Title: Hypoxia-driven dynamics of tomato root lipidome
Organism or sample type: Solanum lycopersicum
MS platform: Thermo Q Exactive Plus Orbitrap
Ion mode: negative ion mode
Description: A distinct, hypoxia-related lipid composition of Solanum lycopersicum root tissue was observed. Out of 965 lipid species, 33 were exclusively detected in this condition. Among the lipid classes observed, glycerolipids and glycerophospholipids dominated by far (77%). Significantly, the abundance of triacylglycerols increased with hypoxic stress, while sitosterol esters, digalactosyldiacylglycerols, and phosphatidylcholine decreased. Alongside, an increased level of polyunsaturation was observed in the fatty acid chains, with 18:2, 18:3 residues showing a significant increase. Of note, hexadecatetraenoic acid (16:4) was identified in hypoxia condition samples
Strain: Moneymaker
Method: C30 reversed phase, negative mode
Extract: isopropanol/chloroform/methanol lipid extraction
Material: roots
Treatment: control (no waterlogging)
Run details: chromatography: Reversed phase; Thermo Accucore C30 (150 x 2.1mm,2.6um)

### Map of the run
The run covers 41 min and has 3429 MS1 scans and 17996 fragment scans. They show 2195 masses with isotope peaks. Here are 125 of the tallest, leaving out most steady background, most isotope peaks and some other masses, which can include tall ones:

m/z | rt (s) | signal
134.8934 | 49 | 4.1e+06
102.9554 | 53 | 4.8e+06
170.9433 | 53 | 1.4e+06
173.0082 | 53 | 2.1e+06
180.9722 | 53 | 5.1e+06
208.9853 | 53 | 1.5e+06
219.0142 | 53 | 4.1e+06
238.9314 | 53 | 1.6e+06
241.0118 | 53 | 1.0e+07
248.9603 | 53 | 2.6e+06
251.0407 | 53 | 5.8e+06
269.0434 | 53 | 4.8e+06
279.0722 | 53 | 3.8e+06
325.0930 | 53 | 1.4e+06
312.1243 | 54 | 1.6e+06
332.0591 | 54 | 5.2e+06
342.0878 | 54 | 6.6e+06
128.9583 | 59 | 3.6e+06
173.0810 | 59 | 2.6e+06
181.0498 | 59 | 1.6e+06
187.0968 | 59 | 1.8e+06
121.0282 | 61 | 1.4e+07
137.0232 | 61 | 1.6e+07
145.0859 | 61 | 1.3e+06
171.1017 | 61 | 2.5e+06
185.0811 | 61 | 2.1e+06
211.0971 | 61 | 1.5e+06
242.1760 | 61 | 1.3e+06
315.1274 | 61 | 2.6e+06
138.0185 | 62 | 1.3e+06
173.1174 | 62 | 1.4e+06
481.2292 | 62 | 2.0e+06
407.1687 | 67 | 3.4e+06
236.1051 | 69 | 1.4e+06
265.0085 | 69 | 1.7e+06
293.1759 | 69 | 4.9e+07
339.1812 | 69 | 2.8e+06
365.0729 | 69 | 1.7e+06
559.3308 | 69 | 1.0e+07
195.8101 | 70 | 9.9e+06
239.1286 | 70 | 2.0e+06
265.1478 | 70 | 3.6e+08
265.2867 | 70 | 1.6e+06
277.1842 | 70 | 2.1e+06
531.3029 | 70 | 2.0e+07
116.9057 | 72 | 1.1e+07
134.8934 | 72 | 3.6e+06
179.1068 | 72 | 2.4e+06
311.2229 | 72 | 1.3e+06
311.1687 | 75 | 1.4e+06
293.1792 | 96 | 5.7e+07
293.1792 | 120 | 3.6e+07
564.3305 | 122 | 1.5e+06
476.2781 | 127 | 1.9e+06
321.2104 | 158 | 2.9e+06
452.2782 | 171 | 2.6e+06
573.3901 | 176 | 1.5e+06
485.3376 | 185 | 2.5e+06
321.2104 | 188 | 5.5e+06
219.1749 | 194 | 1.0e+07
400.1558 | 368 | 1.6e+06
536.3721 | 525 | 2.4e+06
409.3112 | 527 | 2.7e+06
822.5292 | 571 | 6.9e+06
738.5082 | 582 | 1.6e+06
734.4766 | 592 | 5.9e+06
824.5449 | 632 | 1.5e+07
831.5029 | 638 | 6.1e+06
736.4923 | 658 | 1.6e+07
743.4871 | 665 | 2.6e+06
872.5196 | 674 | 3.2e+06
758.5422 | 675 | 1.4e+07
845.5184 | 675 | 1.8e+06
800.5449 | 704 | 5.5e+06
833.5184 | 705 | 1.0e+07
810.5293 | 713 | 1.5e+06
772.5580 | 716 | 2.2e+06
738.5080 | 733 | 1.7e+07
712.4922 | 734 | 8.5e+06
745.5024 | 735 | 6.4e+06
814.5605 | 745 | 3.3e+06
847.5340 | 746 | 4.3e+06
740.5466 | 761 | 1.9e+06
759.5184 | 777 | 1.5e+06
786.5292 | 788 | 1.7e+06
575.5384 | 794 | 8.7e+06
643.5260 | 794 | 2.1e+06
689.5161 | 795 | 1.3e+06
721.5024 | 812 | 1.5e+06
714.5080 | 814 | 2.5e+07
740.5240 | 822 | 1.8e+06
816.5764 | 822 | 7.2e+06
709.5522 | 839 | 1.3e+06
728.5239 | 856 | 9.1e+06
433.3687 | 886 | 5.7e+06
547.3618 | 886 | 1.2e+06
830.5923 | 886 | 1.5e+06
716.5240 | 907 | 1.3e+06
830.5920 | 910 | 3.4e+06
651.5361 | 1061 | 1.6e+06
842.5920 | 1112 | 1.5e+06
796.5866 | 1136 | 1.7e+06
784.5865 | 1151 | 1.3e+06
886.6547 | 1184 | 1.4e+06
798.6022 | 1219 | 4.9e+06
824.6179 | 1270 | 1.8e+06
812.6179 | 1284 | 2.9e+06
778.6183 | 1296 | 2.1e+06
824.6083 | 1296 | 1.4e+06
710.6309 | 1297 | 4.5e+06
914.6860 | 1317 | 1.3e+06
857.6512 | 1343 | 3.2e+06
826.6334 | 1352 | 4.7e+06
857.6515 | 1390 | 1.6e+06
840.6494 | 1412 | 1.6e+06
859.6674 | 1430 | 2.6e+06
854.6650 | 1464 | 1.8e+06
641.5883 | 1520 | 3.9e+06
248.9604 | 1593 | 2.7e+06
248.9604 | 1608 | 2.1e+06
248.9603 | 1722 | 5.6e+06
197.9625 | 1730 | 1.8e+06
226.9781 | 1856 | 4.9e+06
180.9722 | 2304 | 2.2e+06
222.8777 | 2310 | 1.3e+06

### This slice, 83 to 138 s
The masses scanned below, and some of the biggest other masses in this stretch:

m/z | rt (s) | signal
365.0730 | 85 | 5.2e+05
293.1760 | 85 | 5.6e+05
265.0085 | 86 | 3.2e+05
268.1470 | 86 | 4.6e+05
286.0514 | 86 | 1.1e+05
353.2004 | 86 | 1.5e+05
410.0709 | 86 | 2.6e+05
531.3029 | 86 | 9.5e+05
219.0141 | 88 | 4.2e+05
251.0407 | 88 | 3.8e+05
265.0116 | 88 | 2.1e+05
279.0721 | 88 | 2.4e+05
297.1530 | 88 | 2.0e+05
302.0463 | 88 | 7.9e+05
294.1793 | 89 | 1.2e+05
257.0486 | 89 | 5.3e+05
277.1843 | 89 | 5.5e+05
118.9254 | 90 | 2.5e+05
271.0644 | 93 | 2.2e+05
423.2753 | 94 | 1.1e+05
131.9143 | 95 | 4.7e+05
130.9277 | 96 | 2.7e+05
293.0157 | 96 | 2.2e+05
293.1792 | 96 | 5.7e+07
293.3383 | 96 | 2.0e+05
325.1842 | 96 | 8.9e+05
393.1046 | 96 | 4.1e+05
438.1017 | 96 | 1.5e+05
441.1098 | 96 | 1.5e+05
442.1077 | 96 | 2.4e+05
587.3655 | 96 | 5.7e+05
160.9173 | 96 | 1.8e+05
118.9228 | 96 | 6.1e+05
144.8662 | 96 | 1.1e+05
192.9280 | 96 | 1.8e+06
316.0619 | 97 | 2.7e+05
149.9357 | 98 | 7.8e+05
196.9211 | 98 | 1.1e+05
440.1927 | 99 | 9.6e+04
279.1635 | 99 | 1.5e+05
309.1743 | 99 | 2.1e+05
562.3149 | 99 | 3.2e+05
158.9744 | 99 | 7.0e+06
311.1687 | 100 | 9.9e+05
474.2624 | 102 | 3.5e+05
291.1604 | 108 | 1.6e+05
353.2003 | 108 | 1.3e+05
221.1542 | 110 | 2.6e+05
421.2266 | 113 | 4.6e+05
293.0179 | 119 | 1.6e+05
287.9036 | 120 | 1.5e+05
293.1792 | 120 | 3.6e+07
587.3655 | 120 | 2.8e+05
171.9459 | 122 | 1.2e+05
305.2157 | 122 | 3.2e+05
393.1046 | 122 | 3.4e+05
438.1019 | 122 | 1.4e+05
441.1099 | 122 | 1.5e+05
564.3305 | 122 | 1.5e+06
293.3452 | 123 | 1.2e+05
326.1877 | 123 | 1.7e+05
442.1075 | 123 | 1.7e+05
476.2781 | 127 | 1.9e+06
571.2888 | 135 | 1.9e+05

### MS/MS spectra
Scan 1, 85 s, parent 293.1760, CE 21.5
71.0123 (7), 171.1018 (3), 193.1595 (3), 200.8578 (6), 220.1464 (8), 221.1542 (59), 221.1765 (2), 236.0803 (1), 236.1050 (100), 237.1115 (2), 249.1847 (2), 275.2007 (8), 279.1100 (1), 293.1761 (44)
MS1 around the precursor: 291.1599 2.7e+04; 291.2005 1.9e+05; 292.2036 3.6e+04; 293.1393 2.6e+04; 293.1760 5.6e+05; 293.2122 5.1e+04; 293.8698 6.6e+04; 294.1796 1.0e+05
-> C17H25O4-; most likely C17H26O4 as [M-H]-. No structure assigned.
Possible structures for C17H26O4 [M-H]- (probability): CC(C)(C)C1=CC(O)(CCC(=O)O)C=C(C(C)(C)C)C1=O (0.37) | CCOC(=O)C1=CC(O)(C(C)(C)C)C(=O)C(C(C)(C)C)=C1 (0.04) | (3,5-ditert-butyl-4-hydroxyphenyl) 3-hydroxypropanoate, CC(C)(C)c1cc(OC(=O)CCO)cc(C(C)(C)C)c1O (0.04) | other (0.55)
Assigned peaks: 293.1761 = C17H25O4- precursor | 236.1050 = C13H16O4-• | 221.1542 = C14H21O2- (loss of C3H4O2)

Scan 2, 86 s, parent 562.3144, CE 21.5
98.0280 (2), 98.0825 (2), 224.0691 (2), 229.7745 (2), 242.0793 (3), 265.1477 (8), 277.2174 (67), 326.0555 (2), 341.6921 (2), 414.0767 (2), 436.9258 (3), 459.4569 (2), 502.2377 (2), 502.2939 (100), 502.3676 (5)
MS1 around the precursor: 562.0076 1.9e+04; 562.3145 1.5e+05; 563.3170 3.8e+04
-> LPC 18:3, C26H48NO7P, [M+HCOO]-; lysophosphatidylcholine by its class-specific fragments.
Assigned peaks: 502.2939 = C25H45NO7P- (loss of C2H4O2) | 277.2174 = C18H29O2-

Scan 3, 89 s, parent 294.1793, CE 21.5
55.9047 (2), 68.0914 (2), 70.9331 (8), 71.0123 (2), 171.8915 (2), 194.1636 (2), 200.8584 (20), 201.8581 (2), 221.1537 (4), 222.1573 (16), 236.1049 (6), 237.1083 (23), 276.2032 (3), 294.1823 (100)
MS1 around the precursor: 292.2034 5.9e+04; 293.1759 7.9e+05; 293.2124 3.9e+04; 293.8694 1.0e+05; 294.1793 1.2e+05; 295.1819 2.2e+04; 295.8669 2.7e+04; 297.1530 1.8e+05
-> The ion is C17H25O4-. The selected precursor is its M+1 isotope peak.

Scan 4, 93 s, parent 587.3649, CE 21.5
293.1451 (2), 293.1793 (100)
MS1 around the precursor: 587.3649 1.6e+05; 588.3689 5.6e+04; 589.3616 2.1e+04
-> The ion is C28H59O8S2-. Likely class: Organic sulfuric acids and derivatives. This ion alone may not settle the call.
Assigned peaks: 293.1793 = C14H29O4S-

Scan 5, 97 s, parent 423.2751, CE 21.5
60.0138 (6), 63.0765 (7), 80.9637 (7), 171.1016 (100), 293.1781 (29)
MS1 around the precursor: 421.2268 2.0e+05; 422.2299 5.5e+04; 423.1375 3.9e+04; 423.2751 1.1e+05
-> Ion formula probably C24H39O6-.
Assigned peaks: 171.1016 = C9H15O3-

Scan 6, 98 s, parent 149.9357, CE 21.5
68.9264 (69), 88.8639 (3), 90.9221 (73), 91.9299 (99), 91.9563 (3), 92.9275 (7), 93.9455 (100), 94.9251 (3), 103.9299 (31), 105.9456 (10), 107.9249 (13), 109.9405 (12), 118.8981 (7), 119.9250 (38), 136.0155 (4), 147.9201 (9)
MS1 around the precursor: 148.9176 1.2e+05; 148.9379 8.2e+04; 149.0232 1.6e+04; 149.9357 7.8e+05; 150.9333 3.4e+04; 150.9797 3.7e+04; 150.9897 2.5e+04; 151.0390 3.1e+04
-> Likely inorganic or metal-containing ion.

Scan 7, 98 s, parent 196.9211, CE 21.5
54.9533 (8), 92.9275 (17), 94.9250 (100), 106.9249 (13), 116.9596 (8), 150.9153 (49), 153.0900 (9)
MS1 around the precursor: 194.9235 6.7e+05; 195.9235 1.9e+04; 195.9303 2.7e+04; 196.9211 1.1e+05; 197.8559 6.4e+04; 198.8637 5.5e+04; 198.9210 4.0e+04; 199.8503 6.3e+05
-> Likely inorganic or metal-containing ion. This scan alone may not settle the call.

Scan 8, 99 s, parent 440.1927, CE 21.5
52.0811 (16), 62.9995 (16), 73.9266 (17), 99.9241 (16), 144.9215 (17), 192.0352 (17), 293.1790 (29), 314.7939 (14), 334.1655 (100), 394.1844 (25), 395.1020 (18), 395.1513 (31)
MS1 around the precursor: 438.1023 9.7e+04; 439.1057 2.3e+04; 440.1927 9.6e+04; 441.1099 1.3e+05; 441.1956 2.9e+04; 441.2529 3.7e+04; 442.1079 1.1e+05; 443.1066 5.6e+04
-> The ion is C21H30NO9-. This scan alone may not settle the call.

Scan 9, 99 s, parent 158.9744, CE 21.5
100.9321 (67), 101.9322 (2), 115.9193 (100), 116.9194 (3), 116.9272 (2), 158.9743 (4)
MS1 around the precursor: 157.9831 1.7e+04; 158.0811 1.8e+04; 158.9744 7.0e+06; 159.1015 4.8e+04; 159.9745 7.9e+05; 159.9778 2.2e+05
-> Likely inorganic or metal-containing ion.

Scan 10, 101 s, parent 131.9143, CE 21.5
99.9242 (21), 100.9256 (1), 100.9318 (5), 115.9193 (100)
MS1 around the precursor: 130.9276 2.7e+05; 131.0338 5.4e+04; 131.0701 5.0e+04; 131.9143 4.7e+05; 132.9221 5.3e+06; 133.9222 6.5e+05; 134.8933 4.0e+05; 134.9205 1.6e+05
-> Likely inorganic or metal-containing ion. This scan alone may not settle the call.

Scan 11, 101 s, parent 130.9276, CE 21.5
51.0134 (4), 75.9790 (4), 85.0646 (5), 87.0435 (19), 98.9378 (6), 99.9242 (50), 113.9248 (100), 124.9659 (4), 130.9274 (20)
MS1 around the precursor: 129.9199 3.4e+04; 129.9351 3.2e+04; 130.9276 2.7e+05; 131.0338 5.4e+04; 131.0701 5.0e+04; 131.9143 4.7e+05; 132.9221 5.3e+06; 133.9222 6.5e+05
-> Likely inorganic or metal-containing ion.

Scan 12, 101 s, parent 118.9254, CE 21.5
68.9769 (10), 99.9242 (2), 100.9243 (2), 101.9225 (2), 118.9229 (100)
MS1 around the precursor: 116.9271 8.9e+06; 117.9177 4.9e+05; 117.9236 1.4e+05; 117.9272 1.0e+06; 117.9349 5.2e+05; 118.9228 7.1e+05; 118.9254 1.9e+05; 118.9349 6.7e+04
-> Likely inorganic or metal-containing ion.

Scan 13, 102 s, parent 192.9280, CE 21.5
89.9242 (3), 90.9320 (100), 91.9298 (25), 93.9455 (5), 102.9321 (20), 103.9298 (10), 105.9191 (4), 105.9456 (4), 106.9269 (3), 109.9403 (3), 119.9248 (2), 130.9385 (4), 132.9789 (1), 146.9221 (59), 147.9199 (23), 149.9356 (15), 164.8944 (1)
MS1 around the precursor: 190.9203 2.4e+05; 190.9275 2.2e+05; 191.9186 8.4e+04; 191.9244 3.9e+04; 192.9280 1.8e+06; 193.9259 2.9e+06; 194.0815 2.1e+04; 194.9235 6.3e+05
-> Likely inorganic or metal-containing ion.

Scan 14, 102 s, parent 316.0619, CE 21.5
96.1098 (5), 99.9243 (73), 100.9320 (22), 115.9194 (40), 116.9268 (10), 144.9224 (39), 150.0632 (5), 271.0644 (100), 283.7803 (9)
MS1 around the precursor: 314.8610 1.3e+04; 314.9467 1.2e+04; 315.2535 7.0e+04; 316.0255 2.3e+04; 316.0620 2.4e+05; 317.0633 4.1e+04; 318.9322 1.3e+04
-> Likely inorganic or metal-containing ion.

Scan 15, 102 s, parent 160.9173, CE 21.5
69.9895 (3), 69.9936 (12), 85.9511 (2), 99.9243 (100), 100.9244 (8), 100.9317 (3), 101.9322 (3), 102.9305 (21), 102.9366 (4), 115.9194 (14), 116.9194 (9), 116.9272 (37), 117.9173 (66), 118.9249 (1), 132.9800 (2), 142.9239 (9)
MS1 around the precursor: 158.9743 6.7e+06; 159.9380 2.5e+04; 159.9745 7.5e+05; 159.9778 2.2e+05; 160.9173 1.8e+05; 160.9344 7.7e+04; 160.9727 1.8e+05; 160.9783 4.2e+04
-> Likely inorganic or metal-containing ion. The spectrum may be mixed.

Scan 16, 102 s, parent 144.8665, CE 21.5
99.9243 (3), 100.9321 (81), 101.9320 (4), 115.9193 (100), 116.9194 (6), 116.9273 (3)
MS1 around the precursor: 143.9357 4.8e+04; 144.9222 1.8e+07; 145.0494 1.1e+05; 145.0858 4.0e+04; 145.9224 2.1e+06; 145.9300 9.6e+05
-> Likely inorganic or metal-containing ion. The spectrum may be mixed.

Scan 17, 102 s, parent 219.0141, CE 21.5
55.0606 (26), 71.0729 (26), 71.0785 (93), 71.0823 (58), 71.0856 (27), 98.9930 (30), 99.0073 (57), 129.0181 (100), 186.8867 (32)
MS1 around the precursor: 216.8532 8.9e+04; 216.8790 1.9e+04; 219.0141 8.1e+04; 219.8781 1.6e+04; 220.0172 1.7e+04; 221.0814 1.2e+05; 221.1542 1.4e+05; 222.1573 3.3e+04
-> Ion formula probably C7H7O8-. This scan alone may not settle the call.

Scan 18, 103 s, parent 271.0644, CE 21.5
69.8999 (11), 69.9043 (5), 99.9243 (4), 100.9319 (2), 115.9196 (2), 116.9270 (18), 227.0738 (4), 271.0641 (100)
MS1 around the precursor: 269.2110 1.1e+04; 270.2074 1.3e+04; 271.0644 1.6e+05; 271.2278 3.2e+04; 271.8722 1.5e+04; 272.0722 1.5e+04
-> Likely inorganic or metal-containing ion. This scan alone may not settle the call.

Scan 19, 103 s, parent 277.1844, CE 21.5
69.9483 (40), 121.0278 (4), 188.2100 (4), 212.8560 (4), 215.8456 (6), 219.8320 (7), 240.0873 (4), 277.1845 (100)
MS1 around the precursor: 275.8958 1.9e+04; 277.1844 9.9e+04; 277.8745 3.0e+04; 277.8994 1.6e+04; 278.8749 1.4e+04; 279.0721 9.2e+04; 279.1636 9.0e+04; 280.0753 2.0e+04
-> Ion formula probably C14H29O3S-. This scan alone may not settle the call.

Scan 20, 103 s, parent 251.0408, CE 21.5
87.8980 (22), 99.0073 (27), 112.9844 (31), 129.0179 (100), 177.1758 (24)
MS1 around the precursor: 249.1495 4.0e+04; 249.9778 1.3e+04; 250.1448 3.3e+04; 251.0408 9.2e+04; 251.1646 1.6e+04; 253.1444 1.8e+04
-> Ion formula probably C8H11O9-. This scan alone may not settle the call.

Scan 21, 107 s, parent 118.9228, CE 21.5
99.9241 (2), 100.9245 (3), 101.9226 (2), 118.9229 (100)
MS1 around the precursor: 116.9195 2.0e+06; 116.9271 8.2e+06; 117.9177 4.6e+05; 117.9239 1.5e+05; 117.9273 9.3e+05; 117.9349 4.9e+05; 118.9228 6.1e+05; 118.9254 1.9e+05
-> Likely inorganic or metal-containing ion.

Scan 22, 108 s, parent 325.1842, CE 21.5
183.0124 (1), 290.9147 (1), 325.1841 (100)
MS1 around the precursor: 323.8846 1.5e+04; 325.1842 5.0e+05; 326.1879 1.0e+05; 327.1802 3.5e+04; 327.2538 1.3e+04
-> C18H29O3S-; most likely C18H30O3S as [M-H]-. No structure assigned. Likely class: Benzene and substituted derivatives. This scan alone may not settle the call.
Possible structures for C18H30O3S [M-H]- (probability): 4-dodecan-3-ylbenzenesulfonic acid, CCCCCCCCCC(CC)c1ccc(S(=O)(=O)O)cc1 (0.15) | Dodecylbenzenesulfonic acid, CCCCCCCCCCCCc1ccc(S(=O)(=O)O)cc1 (0.09) | 2-dodecylbenzenesulfonic acid, CCCCCCCCCCCCc1ccccc1S(=O)(=O)O (0.07) | 4-dodecan-5-ylbenzenesulfonic acid, CCCCCCCC(CCCC)c1ccc(S(=O)(=O)O)cc1 (0.06) | 4-dodecan-6-ylbenzenesulfonic acid, CCCCCCC(CCCCC)c1ccc(S(=O)(=O)O)cc1 (0.05) | other (0.58)
Assigned peaks: 325.1841 = C18H29O3S- precursor | 183.0124 = C8H7O3S- (loss of C10H22)

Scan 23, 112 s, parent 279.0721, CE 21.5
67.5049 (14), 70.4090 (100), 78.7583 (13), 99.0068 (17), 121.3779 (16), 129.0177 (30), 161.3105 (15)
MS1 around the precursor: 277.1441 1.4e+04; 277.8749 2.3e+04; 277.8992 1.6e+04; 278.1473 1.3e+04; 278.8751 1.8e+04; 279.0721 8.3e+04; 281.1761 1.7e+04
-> Ion formula probably C10H15O9-. This scan alone may not settle the call. Much of the strong signal is not assigned to this ion.

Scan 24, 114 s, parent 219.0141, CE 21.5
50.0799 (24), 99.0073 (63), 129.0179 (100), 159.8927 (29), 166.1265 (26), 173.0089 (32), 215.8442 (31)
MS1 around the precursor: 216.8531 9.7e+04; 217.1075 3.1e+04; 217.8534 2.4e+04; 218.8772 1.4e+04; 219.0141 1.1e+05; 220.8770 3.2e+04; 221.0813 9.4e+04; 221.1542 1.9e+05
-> Ion formula probably C7H7O8-. This scan alone may not settle the call.

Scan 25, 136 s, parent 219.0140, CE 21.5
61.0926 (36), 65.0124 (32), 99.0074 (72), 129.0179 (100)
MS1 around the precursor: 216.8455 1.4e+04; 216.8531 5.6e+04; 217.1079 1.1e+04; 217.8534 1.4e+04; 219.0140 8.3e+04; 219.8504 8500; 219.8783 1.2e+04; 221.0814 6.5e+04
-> Likely inorganic or metal-containing ion. This scan alone may not settle the call.

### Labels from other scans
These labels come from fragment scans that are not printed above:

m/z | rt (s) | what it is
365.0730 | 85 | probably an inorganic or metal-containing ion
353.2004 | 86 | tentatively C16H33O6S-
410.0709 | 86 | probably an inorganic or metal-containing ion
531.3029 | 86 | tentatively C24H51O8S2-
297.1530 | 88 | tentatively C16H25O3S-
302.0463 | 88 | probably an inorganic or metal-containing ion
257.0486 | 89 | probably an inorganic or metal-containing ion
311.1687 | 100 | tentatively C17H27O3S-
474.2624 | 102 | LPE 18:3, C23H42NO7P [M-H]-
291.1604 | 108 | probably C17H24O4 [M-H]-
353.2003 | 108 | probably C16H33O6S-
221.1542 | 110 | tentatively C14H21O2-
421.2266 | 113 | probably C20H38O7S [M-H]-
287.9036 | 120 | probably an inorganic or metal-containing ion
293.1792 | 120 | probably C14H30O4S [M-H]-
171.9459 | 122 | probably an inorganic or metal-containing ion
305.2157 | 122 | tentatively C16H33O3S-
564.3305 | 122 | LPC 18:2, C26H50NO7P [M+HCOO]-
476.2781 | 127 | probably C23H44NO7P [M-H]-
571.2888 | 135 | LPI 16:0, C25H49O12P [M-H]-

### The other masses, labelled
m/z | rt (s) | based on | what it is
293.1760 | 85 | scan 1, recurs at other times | probably C17H26O4 [M-H]- (perhaps background, or a peak's tail)
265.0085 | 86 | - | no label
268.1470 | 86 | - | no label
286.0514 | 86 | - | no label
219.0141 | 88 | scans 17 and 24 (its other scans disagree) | tentatively C7H7O8-
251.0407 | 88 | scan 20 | tentatively C8H11O9-
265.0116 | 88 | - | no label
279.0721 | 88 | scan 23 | tentatively C10H15O9- (the spectrum may be mixed)
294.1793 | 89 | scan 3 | perhaps an isotope peak of C17H25O4-
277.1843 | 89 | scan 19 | tentatively C14H29O3S-
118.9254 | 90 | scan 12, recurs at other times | probably an inorganic or metal-containing ion (perhaps background, or a peak's tail)
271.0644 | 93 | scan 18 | probably an inorganic or metal-containing ion
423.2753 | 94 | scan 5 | tentatively C24H39O6-
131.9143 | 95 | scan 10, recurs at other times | probably an inorganic or metal-containing ion (perhaps background, or a peak's tail)
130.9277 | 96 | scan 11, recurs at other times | probably an inorganic or metal-containing ion (perhaps background, or a peak's tail)
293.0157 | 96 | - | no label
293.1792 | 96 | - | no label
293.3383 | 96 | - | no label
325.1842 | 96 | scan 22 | probably C18H30O3S [M-H]-
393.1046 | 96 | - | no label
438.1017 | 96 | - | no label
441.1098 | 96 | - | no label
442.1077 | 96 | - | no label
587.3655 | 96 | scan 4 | probably C28H59O8S2-
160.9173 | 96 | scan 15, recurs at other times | probably an inorganic or metal-containing ion (perhaps background, or a peak's tail)
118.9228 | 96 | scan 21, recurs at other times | probably an inorganic or metal-containing ion (perhaps background, or a peak's tail)
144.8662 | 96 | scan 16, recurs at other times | probably an inorganic or metal-containing ion (perhaps background, or a peak's tail)
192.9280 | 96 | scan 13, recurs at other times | probably an inorganic or metal-containing ion (perhaps background, or a peak's tail)
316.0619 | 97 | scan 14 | probably an inorganic or metal-containing ion
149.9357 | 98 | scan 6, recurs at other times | probably an inorganic or metal-containing ion (perhaps background, or a peak's tail)
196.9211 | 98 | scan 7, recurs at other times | probably an inorganic or metal-containing ion (perhaps background, or a peak's tail)
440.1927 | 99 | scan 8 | probably C21H30NO9-
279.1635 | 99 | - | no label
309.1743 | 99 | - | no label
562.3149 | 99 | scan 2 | LPC 18:3, C26H48NO7P [M+HCOO]-
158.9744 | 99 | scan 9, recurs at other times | probably an inorganic or metal-containing ion (perhaps background, or a peak's tail)
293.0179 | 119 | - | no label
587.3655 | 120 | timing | probably [2M-H]- of the molecule that gives 293.1792 (C14H30O4S)
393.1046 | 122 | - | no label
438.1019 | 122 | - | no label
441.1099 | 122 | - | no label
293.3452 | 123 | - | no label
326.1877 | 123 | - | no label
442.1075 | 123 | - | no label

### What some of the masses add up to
- At 120 s, 2 masses probably come from one molecule, C14H30O4S: 293.1792 [M-H]- and 587.3655 [2M-H]-.